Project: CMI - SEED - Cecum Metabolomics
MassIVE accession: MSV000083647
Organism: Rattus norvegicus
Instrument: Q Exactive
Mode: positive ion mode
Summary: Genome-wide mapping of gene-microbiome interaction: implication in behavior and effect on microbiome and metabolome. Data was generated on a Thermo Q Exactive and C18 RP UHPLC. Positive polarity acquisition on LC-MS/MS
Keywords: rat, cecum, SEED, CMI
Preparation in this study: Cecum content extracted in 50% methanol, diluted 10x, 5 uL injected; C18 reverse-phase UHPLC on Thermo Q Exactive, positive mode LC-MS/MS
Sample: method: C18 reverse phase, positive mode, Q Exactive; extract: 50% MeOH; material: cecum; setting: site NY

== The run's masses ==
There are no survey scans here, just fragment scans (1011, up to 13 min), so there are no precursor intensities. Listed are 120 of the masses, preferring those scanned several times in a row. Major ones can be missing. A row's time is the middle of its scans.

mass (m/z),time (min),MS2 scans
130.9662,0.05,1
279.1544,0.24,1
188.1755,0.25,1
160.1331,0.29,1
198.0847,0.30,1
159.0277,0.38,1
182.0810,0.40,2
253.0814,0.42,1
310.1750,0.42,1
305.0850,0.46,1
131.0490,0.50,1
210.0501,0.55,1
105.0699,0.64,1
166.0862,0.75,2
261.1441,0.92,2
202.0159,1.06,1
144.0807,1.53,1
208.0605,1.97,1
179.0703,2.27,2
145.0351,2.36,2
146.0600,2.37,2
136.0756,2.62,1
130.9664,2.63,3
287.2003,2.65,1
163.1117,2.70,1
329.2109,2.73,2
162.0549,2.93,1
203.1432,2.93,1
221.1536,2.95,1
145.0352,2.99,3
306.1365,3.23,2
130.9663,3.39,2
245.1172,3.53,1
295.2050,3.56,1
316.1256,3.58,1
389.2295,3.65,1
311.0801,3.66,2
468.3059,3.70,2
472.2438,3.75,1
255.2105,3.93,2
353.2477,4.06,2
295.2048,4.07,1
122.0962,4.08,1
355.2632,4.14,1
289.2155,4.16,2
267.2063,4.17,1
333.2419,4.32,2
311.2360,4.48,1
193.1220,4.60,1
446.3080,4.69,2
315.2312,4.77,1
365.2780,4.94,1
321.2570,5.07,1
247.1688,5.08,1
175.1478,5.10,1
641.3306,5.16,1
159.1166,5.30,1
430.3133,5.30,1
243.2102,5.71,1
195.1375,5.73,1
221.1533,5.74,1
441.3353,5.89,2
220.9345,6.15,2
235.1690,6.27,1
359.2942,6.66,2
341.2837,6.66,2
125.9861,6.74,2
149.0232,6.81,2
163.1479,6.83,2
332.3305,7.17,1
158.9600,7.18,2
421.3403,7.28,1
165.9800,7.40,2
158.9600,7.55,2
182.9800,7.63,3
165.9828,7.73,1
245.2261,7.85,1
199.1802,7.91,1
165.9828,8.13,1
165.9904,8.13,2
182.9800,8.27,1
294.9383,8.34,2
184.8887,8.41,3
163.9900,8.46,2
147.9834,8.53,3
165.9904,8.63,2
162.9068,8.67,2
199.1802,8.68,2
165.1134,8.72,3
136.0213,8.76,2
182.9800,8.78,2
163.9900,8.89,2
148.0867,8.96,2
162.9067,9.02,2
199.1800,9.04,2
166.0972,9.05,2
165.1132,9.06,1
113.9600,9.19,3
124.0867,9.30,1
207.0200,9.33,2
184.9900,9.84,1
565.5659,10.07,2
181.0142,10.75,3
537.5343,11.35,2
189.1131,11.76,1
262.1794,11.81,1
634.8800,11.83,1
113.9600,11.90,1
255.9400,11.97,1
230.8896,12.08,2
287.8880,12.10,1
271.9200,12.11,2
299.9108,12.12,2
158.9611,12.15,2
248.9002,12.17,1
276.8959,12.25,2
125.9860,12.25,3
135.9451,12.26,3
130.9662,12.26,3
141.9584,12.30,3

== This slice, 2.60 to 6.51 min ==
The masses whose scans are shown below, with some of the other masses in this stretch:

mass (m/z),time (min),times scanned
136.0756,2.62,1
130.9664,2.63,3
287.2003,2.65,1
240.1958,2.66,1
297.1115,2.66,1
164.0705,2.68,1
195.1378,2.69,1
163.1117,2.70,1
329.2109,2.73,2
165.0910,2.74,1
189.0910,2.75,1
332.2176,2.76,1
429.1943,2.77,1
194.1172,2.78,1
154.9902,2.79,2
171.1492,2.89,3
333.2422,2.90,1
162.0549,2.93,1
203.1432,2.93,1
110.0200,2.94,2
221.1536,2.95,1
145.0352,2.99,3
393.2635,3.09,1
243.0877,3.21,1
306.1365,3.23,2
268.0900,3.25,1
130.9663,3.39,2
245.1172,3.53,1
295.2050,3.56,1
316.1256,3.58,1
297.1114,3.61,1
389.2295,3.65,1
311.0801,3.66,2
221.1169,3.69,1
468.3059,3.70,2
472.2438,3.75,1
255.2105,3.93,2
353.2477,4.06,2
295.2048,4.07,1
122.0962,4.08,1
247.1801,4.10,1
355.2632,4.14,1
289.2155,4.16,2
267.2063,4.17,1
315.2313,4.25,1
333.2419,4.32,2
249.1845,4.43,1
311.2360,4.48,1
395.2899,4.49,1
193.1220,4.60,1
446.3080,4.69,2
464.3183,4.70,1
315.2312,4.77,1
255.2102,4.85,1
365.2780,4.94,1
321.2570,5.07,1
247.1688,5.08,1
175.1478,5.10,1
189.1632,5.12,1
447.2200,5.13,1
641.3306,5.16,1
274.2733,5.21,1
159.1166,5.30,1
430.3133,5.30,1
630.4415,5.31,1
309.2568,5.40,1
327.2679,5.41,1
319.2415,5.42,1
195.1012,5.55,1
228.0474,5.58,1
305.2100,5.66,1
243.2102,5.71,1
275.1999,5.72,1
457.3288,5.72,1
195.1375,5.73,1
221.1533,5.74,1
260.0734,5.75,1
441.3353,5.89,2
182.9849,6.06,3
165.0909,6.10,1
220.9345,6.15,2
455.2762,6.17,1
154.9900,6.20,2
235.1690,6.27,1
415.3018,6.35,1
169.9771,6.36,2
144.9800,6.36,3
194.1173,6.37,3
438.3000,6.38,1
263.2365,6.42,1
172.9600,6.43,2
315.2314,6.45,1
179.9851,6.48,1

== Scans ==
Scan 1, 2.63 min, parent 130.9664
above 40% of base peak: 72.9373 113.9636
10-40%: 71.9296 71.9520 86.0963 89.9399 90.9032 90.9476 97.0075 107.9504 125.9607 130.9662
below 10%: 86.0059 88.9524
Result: Likely inorganic or metal-containing ion.

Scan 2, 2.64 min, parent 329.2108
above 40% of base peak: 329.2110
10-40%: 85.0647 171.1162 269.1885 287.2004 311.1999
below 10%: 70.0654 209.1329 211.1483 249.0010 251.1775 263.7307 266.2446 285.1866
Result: Neutral losses: H2O to 311.1999, C2H2O to 287.2004. Low-mass fragments fit 171.1162 C13H15+, 85.0647 C5H9O+, 70.0654 C4H8N+. Commonly read as 70.0654 (proline immonium), though other structures fit. Formula: undetermined. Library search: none.

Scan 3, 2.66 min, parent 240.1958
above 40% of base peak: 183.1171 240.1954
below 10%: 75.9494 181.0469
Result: Ion formula probably C14H26NO2+. Another ion of the same compound would help confirm this.

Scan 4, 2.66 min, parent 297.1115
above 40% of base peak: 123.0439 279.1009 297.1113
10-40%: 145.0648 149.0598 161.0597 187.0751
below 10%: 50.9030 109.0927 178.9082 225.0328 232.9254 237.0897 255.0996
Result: Ion C18H17O4+, likely [M+H]+ of C18H16O4; structure open.
Peak formulas, by exact mass: m/z 297.1113 C18H17O4+ precursor; m/z 279.1009 C18H15O3+ (H2O lost); m/z 187.0751 C12H11O2+ (C6H6O2 lost); m/z 161.0597 C10H9O2+ (C8H8O2 lost); m/z 149.0598 C9H9O2+ (C9H8O2 lost); m/z 145.0648 C10H9O+ (C8H8O3 lost); m/z 123.0439 C7H7O2+ (C11H10O2 lost)
Ranked candidates: 30% Oc1cc(O)cc(C=CC=CC=Cc2cc(O)cc(O)c2)c1 as [M+H]+; 4% 4'-Hydroxyenterolactone, O=C1OCC(Cc2ccc(O)c(O)c2)C1Cc1cccc(O)c1 as [M+H-H2O]+; 66% something else

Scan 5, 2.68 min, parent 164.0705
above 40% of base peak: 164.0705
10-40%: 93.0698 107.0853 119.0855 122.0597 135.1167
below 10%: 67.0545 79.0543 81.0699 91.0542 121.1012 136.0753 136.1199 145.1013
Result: The ion is C9H10NO2+. A better scan would help confirm this.

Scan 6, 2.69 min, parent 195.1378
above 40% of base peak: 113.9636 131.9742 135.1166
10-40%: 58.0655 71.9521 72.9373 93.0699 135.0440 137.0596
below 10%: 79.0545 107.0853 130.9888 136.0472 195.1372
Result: Ion C12H19O2+, likely [M+H]+ of C12H18O2; structure open. Much of the strong signal is not assigned to this ion.

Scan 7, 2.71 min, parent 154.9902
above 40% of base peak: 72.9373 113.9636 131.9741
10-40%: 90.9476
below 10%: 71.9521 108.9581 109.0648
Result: Likely inorganic or metal-containing ion.

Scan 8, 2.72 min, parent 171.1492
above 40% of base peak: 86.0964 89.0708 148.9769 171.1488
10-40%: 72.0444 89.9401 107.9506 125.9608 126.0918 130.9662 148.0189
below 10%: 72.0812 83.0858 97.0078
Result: Ion formula probably C9H19N2O+.

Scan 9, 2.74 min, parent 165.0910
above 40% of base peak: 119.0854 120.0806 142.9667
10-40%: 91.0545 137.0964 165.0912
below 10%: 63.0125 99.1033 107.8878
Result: Neutral losses: CO to 137.0964, CH2O2 to 119.0854. Low-mass fragments fit 137.0964 C9H13O+, 120.0806 C8H10N+, 119.0854 C9H11+, 91.0545 C7H7+. Commonly read as 120.0806 (phenylalanine immonium), 91.0545 (benzyl or tropylium), though other structures fit. Formula: undetermined. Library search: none.

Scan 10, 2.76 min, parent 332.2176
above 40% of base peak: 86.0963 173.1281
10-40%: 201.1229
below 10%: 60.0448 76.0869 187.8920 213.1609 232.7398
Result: Ion C15H30N3O5+, likely [M+H]+ of C15H29N3O5; structure open. Likely class: Carboxylic acids and derivatives.
Peak formulas, by exact mass: m/z 201.1229 C9H17N2O3+ (C6H13NO2 lost); m/z 173.1281 C8H17N2O2+ (C7H13NO3 lost); m/z 86.0963 C5H12N+; m/z 60.0448 C2H6NO+
Ranked candidates for C15H29N3O5 [M+H]+: 16% Ser-Ile-Ile, CCC(C)C(NC(=O)C(NC(=O)C(N)CO)C(C)CC)C(=O)O; 10% Ser-Ile-Leu, CCC(C)C(NC(=O)C(N)CO)C(=O)NC(CC(C)C)C(=O)O; 4% Ser-Leu-Leu, CC(C)CC(NC(=O)C(CC(C)C)NC(=O)C(N)CO)C(=O)O; 4% Ser-Leu-Ile, CCC(C)C(NC(=O)C(CC(C)C)NC(=O)C(N)CO)C(=O)O; 66% something else

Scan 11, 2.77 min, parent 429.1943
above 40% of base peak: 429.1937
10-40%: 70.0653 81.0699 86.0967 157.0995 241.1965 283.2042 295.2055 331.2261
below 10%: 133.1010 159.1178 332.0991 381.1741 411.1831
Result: Neutral losses: H2O to 411.1831. Low-mass fragments fit 133.1010 C10H13+, 86.0967 C5H12N+, 81.0699 C6H9+, 70.0653 C4H8N+. Commonly read as 86.0967 (leucine or isoleucine immonium), 70.0653 (proline immonium), though other structures fit. Formula: undetermined. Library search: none.

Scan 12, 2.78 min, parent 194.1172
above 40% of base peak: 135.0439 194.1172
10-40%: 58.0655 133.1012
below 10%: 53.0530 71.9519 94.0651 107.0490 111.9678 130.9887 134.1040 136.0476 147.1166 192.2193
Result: [M]+ of C11H16NO2; best candidate, uncertain: (4-carboxyphenyl)methyl-trimethylazanium, C[N+](C)(C)Cc1ccc(C(=O)O)cc1.
Peak formulas, by exact mass: m/z 194.1172 C11H16NO2+ precursor; m/z 135.0439 C8H7O2+ (C3H9N lost); m/z 133.1012 C10H13+ (CH3NO2 lost); m/z 94.0651 C6H8N+ (C5H8O2 lost); m/z 58.0655 C3H8N+ (C8H8O2 lost)
Ranked candidates for C11H16NO2 [M]+: 56% (4-carboxyphenyl)methyl-trimethylazanium, C[N+](C)(C)Cc1ccc(C(=O)O)cc1; 6% (3-carboxyphenyl)methyl-trimethylazanium, C[N+](C)(C)Cc1cccc(C(=O)O)c1; 38% something else

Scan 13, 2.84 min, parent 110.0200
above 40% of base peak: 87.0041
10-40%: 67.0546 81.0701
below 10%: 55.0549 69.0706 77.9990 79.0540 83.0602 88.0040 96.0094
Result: Likely inorganic or metal-containing ion. A better scan would help confirm this.

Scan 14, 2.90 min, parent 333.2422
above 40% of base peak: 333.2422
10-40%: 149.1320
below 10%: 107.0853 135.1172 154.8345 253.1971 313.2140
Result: Ion formula probably C21H33O3+.
Peak formulas, by exact mass: m/z 333.2422 C21H33O3+ precursor; m/z 149.1320 C11H17+ (C10H16O3 lost); m/z 135.1172 C10H15+ (C11H18O3 lost); m/z 107.0853 C8H11+
Ranked candidates for C21H32O3 [M+H]+: 6% CC12CCCC1C1CC(=O)C3CC4(CCC3(C)C1CC2)OCCO4; 5% COC1OC(=O)C=C1CCC1(C)C(C)CCC2(C)C(C)=CCCC21; 89% something else

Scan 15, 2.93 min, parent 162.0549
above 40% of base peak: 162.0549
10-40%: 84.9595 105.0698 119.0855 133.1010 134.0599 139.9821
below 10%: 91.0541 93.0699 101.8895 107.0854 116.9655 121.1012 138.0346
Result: Ion formula probably C9H8NO2+. A better scan would help confirm this.

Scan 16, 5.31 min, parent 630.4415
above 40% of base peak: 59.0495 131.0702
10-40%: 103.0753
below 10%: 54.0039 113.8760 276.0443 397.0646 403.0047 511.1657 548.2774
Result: Ion C30H64NO12+, likely [M+NH4]+ of C30H60O12; structure open.
Peak formulas, by exact mass: m/z 131.0702 C6H11O3+; m/z 103.0753 C5H11O2+; m/z 59.0495 C3H7O+
Ranked candidates for C30H60O12 [M+NH4]+: 11% CC(O)COC(C)COC(C)COC(C)COC(C)COC(C)COC(C)COC(C)COC(C)COC(C)C(=O)O (in silico); 4% CC(O)COC(C)COC(C)COC(C)COC(C)COC(C)COC(C)COC(C)COC(C)COCCC(=O)O; 85% something else

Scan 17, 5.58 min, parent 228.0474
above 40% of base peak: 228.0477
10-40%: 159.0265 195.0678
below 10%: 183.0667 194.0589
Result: Ion C13H10NOS+, likely [M+H]+ of C13H9NOS; structure open.
Peak formulas, by exact mass: m/z 228.0477 C13H10NOS+ precursor; m/z 195.0678 C13H9NO+•; m/z 194.0589 C13H8NO+ (H2S lost); m/z 159.0265 C10H7S+ (C3H3NO lost)
Ranked candidates for C13H9NOS [M+H]+: 15% 3-(thiophen-2-ylmethylidene)-1H-indol-2-one, O=C1Nc2ccccc2C1=Cc1cccs1; 9% Nc1ccc2c(c1)C(=O)c1cccc(S)c1-2 (in silico); 3% O=C1C=CSc2cccc3cccc(c23)N1 (in silico); 73% something else

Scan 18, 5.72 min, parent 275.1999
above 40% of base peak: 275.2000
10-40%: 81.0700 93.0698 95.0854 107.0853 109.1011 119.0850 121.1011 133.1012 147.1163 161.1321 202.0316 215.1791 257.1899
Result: The ion is C18H27O2+.
Peak formulas, by exact mass: m/z 275.2000 C18H27O2+ precursor; m/z 257.1899 C18H25O+ (H2O lost); m/z 215.1791 C16H23+ (C2H4O2 lost); m/z 161.1321 C12H17+ (C6H10O2 lost); m/z 147.1163 C11H15+ (C7H12O2 lost); m/z 133.1012 C10H13+ (C8H14O2 lost); m/z 121.1011 C9H13+ (C9H14O2 lost); m/z 119.0850 C9H11+ (C9H16O2 lost); m/z 109.1011 C8H13+ (C10H14O2 lost); m/z 107.0853 C8H11+ (C10H16O2 lost); m/z 95.0854 C7H11+ (C11H16O2 lost); m/z 93.0698 C7H9+ (C11H18O2 lost); m/z 81.0700 C6H9+ (C12H18O2 lost)

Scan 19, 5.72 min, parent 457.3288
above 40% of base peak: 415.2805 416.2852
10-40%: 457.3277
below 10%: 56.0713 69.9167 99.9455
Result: Ion C27H46NaO4+, likely [M+Na]+ of C27H46O4; structure open.
Peak formulas, by exact mass: m/z 457.3277 C27H46NaO4+ precursor; m/z 415.2805 C24H40NaO4+ (C3H6 lost)

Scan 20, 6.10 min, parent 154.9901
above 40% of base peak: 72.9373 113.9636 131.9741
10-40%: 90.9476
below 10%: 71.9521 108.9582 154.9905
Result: Likely inorganic or metal-containing ion.

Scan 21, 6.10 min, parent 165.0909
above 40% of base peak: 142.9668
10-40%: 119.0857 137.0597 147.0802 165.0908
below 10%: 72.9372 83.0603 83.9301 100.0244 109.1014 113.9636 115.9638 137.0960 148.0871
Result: Ion C10H13O2+, likely [M+H]+ of C10H12O2; structure open. Much of the strong signal is not assigned to this ion.

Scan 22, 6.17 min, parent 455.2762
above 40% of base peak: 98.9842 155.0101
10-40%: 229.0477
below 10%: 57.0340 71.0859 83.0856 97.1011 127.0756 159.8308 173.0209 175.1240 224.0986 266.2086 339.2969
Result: Ion C21H44O8P+, likely [M+H]+ of C21H43O8P; structure open.
Peak formulas, by exact mass: m/z 229.0477 C6H14O7P+; m/z 173.0209 C3H10O6P+; m/z 155.0101 C3H8O5P+; m/z 98.9842 H4O4P+; m/z 97.1011 C7H13+; m/z 83.0856 C6H11+; m/z 57.0340 C3H5O+

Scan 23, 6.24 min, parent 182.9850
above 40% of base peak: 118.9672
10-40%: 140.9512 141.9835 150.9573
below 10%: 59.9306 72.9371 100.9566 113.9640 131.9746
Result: Likely inorganic or metal-containing ion.

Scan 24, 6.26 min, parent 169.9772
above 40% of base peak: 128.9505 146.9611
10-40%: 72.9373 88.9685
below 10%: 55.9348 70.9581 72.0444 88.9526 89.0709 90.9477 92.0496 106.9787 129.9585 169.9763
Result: Likely inorganic or metal-containing ion.

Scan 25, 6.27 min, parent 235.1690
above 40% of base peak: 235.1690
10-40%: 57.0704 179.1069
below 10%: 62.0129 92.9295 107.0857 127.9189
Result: Likely 3,5-Ditert-butyl-4-hydroxybenzaldehyde, CC(C)(C)c1cc(C=O)cc(C(C)(C)C)c1O (C15H22O2, [M+H]+).
Peak formulas, by exact mass: m/z 235.1690 C15H23O2+ precursor; m/z 179.1069 C11H15O2+ (*c1cc(C=O)cc(C(C)(C)C)c1O); m/z 107.0857 C8H11+ (C7H12O2 lost); m/z 57.0704 C4H9+ (*C(C)(C)C)
Ranked candidates for C15H22O2 [M+H]+: 86% 3,5-Ditert-butyl-4-hydroxybenzaldehyde, CC(C)(C)c1cc(C=O)cc(C(C)(C)C)c1O; 6% 3,5-Di-tert-butylsalicylaldehyde, CC(C)(C)c1cc(C=O)c(O)c(C(C)(C)C)c1; 8% something else

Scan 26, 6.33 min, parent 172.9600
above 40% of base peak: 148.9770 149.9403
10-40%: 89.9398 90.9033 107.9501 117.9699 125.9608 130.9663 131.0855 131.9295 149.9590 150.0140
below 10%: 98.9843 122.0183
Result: Likely inorganic or metal-containing ion.

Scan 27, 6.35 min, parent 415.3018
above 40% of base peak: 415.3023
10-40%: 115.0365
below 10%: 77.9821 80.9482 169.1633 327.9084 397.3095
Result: Ion formula probably C21H44NaO6+. A better scan would help confirm this.
Peak formulas, by exact mass: m/z 415.3023 C21H44NaO6+ precursor; m/z 115.0365 C3H8NaO3+

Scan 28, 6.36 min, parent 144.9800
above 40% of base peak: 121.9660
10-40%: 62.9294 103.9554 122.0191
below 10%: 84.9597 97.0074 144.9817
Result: Likely inorganic or metal-containing ion.

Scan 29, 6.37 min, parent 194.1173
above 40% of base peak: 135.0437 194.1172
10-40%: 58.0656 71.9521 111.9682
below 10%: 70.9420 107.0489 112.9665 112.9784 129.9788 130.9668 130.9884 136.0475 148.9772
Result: Ion C11H16NO2+, likely [M]+ of C11H16NO2; structure open.
Peak formulas, by exact mass: m/z 194.1172 C11H16NO2+ precursor; m/z 135.0437 C8H7O2+ (C3H9N lost); m/z 58.0656 C3H8N+ (C8H8O2 lost)
Ranked candidates for C11H16NO2 [M]+: 48% (4-carboxyphenyl)methyl-trimethylazanium, C[N+](C)(C)Cc1ccc(C(=O)O)cc1; 3% (3-carboxyphenyl)methyl-trimethylazanium, C[N+](C)(C)Cc1cccc(C(=O)O)c1; 49% something else

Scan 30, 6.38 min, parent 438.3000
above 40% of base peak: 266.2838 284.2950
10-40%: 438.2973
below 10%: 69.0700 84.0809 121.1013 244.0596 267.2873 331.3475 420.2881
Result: Best formula C28H39NO3 as [M+H]+; not identified further.
Peak formulas, by exact mass: m/z 438.2973 C28H40NO3+ precursor; m/z 420.2881 C28H38NO2+ (H2O lost); m/z 121.1013 C9H13+; m/z 84.0809 C5H10N+; m/z 69.0700 C5H9+

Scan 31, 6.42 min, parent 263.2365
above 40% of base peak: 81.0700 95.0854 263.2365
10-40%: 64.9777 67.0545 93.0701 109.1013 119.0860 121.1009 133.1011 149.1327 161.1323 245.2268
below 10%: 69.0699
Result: The ion is C18H31O+.
Peak formulas, by exact mass: m/z 263.2365 C18H31O+ precursor; m/z 245.2268 C18H29+ (H2O lost); m/z 161.1323 C12H17+ (C6H14O lost); m/z 149.1327 C11H17+ (C7H14O lost); m/z 133.1011 C10H13+ (C8H18O lost); m/z 121.1009 C9H13+ (C9H18O lost); m/z 119.0860 C9H11+ (C9H20O lost); m/z 109.1013 C8H13+ (C10H18O lost); m/z 95.0854 C7H11+ (C11H20O lost); m/z 93.0701 C7H9+ (C11H22O lost); m/z 81.0700 C6H9+ (C12H22O lost); m/z 69.0699 C5H9+ (C13H22O lost); m/z 67.0545 C5H7+ (C13H24O lost)

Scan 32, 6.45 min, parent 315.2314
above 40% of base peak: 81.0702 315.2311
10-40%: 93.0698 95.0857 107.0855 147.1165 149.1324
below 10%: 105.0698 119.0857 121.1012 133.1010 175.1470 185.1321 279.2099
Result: Ion C21H31O2+, likely [M+H]+ of C21H30O2; structure open. Likely class: Steroids and steroid derivatives.
Peak formulas, by exact mass: m/z 315.2311 C21H31O2+ precursor; m/z 279.2099 C21H27+ (2 H2O lost); m/z 185.1321 C14H17+ (C7H14O2 lost); m/z 175.1470 C13H19+ (C8H12O2 lost); m/z 149.1324 C11H17+ (C10H14O2 lost); m/z 147.1165 C11H15+ (C10H16O2 lost); m/z 133.1010 C10H13+ (C11H18O2 lost); m/z 121.1012 C9H13+ (C12H18O2 lost); m/z 119.0857 C9H11+ (C12H20O2 lost); m/z 107.0855 C8H11+; m/z 105.0698 C8H9+; m/z 95.0857 C7H11+; m/z 93.0698 C7H9+; m/z 81.0702 C6H9+
Ranked candidates for C21H30O2 [M+H]+: 25% CC12CCC=CC1=CCC1C2CCC2(C)C(C(=O)CO)CCC12; 5% CC12CCC3C4CCCC=C4CCC3C1CCC21CCC(=O)O1; 3% CC12CC=CC=C1CCC1C2CCC2(C)C(CC(=O)O)CCC12; 3% CC(=O)C1=CC=C2C3CCC4CC(O)CCC4(C)C3CCC12C (in silico); 64% something else

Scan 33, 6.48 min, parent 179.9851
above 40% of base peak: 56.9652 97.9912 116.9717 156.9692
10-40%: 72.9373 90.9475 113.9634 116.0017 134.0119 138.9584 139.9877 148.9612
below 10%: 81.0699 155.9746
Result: Likely inorganic or metal-containing ion.

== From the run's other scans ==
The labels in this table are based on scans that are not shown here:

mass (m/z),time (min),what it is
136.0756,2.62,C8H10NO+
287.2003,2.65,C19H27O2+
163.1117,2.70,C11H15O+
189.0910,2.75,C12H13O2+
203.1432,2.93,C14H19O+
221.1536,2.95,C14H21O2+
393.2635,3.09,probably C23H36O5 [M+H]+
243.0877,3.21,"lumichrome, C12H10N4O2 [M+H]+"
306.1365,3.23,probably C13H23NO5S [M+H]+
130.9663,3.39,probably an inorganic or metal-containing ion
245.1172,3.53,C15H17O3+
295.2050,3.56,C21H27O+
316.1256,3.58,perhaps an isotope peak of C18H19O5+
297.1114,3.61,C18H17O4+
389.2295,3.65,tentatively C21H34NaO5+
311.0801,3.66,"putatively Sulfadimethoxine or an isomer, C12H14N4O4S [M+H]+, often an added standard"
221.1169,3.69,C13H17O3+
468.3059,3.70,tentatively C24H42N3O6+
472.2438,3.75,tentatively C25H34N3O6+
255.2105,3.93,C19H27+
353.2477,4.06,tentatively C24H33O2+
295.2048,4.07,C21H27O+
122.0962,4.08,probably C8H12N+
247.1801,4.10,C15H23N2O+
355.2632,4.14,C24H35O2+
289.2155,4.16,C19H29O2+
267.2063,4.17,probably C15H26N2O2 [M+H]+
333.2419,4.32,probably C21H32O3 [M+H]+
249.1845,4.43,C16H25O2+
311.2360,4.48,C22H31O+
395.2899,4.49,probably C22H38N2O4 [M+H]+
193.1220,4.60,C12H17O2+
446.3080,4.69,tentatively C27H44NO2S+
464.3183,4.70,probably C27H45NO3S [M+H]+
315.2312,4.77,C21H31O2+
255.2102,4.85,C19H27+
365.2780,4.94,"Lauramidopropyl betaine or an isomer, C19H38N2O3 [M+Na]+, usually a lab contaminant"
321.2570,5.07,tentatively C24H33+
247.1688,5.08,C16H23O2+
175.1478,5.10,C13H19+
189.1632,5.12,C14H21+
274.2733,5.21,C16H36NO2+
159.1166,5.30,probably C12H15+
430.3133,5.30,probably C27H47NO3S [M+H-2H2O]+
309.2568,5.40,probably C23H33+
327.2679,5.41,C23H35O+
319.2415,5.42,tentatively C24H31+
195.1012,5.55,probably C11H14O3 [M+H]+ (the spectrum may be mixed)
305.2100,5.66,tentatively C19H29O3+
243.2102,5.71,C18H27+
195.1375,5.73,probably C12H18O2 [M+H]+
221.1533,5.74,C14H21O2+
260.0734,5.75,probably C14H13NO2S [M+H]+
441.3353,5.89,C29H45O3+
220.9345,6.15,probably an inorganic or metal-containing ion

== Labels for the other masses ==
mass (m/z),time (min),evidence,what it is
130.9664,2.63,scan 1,probably an inorganic or metal-containing ion
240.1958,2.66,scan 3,tentatively C14H26NO2+
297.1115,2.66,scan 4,probably C18H16O4 [M+H]+
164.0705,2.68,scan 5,probably C9H10NO2+
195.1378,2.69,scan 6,probably C12H18O2 [M+H]+ (the spectrum may be mixed)
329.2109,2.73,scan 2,unknown
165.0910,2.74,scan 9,unknown
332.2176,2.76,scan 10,probably C15H29N3O5 [M+H]+
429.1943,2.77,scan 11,unknown
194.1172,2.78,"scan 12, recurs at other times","tentatively (4-carboxyphenyl)methyl-trimethylazanium, C11H16NO2 [M]+, usually a lab contaminant (perhaps background, or a peak's tail)"
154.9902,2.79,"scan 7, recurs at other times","probably an inorganic or metal-containing ion (perhaps background, or a peak's tail)"
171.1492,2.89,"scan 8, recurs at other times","tentatively C9H19N2O+ (perhaps background, or a peak's tail)"
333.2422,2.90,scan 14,tentatively C21H33O3+
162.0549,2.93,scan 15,tentatively C9H8NO2+
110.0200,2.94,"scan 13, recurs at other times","probably an inorganic or metal-containing ion (perhaps background, or a peak's tail)"
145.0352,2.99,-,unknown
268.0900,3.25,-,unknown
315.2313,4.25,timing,probably [M+H-H2O]+ of the molecule that gives 333.2419 (C21H32O3)
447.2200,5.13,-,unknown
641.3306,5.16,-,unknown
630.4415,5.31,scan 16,probably C30H60O12 [M+NH4]+
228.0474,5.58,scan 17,probably C13H9NOS [M+H]+
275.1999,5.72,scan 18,C18H27O2+
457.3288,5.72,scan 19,probably C27H46O4 [M+Na]+
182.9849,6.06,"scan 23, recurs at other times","probably an inorganic or metal-containing ion (perhaps background, or a peak's tail)"
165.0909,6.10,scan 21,probably C10H12O2 [M+H]+ (the spectrum may be mixed)
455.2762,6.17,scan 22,probably C21H43O8P [M+H]+
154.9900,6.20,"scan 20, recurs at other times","probably an inorganic or metal-containing ion (perhaps background, or a peak's tail)"
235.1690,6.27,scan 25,"likely 3,5-Ditert-butyl-4-hydroxybenzaldehyde, C15H22O2 [M+H]+, usually a lab contaminant"
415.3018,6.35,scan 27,tentatively C21H44NaO6+
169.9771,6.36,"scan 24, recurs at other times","probably an inorganic or metal-containing ion (perhaps background, or a peak's tail)"
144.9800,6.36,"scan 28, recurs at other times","probably an inorganic or metal-containing ion (perhaps background, or a peak's tail)"
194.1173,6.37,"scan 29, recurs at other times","probably C11H16NO2 [M]+ (perhaps background, or a peak's tail)"
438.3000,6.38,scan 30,probably C28H39NO3 [M+H]+
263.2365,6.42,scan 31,C18H31O+
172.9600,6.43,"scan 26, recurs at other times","probably an inorganic or metal-containing ion (perhaps background, or a peak's tail)"
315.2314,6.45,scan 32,probably C21H30O2 [M+H]+
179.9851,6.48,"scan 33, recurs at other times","probably an inorganic or metal-containing ion (perhaps background, or a peak's tail)"

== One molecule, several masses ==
- At 4.32 min, 2 masses probably come from one molecule, C21H32O3: 333.2419 [M+H]+ and 315.2313 [M+H-H2O]+.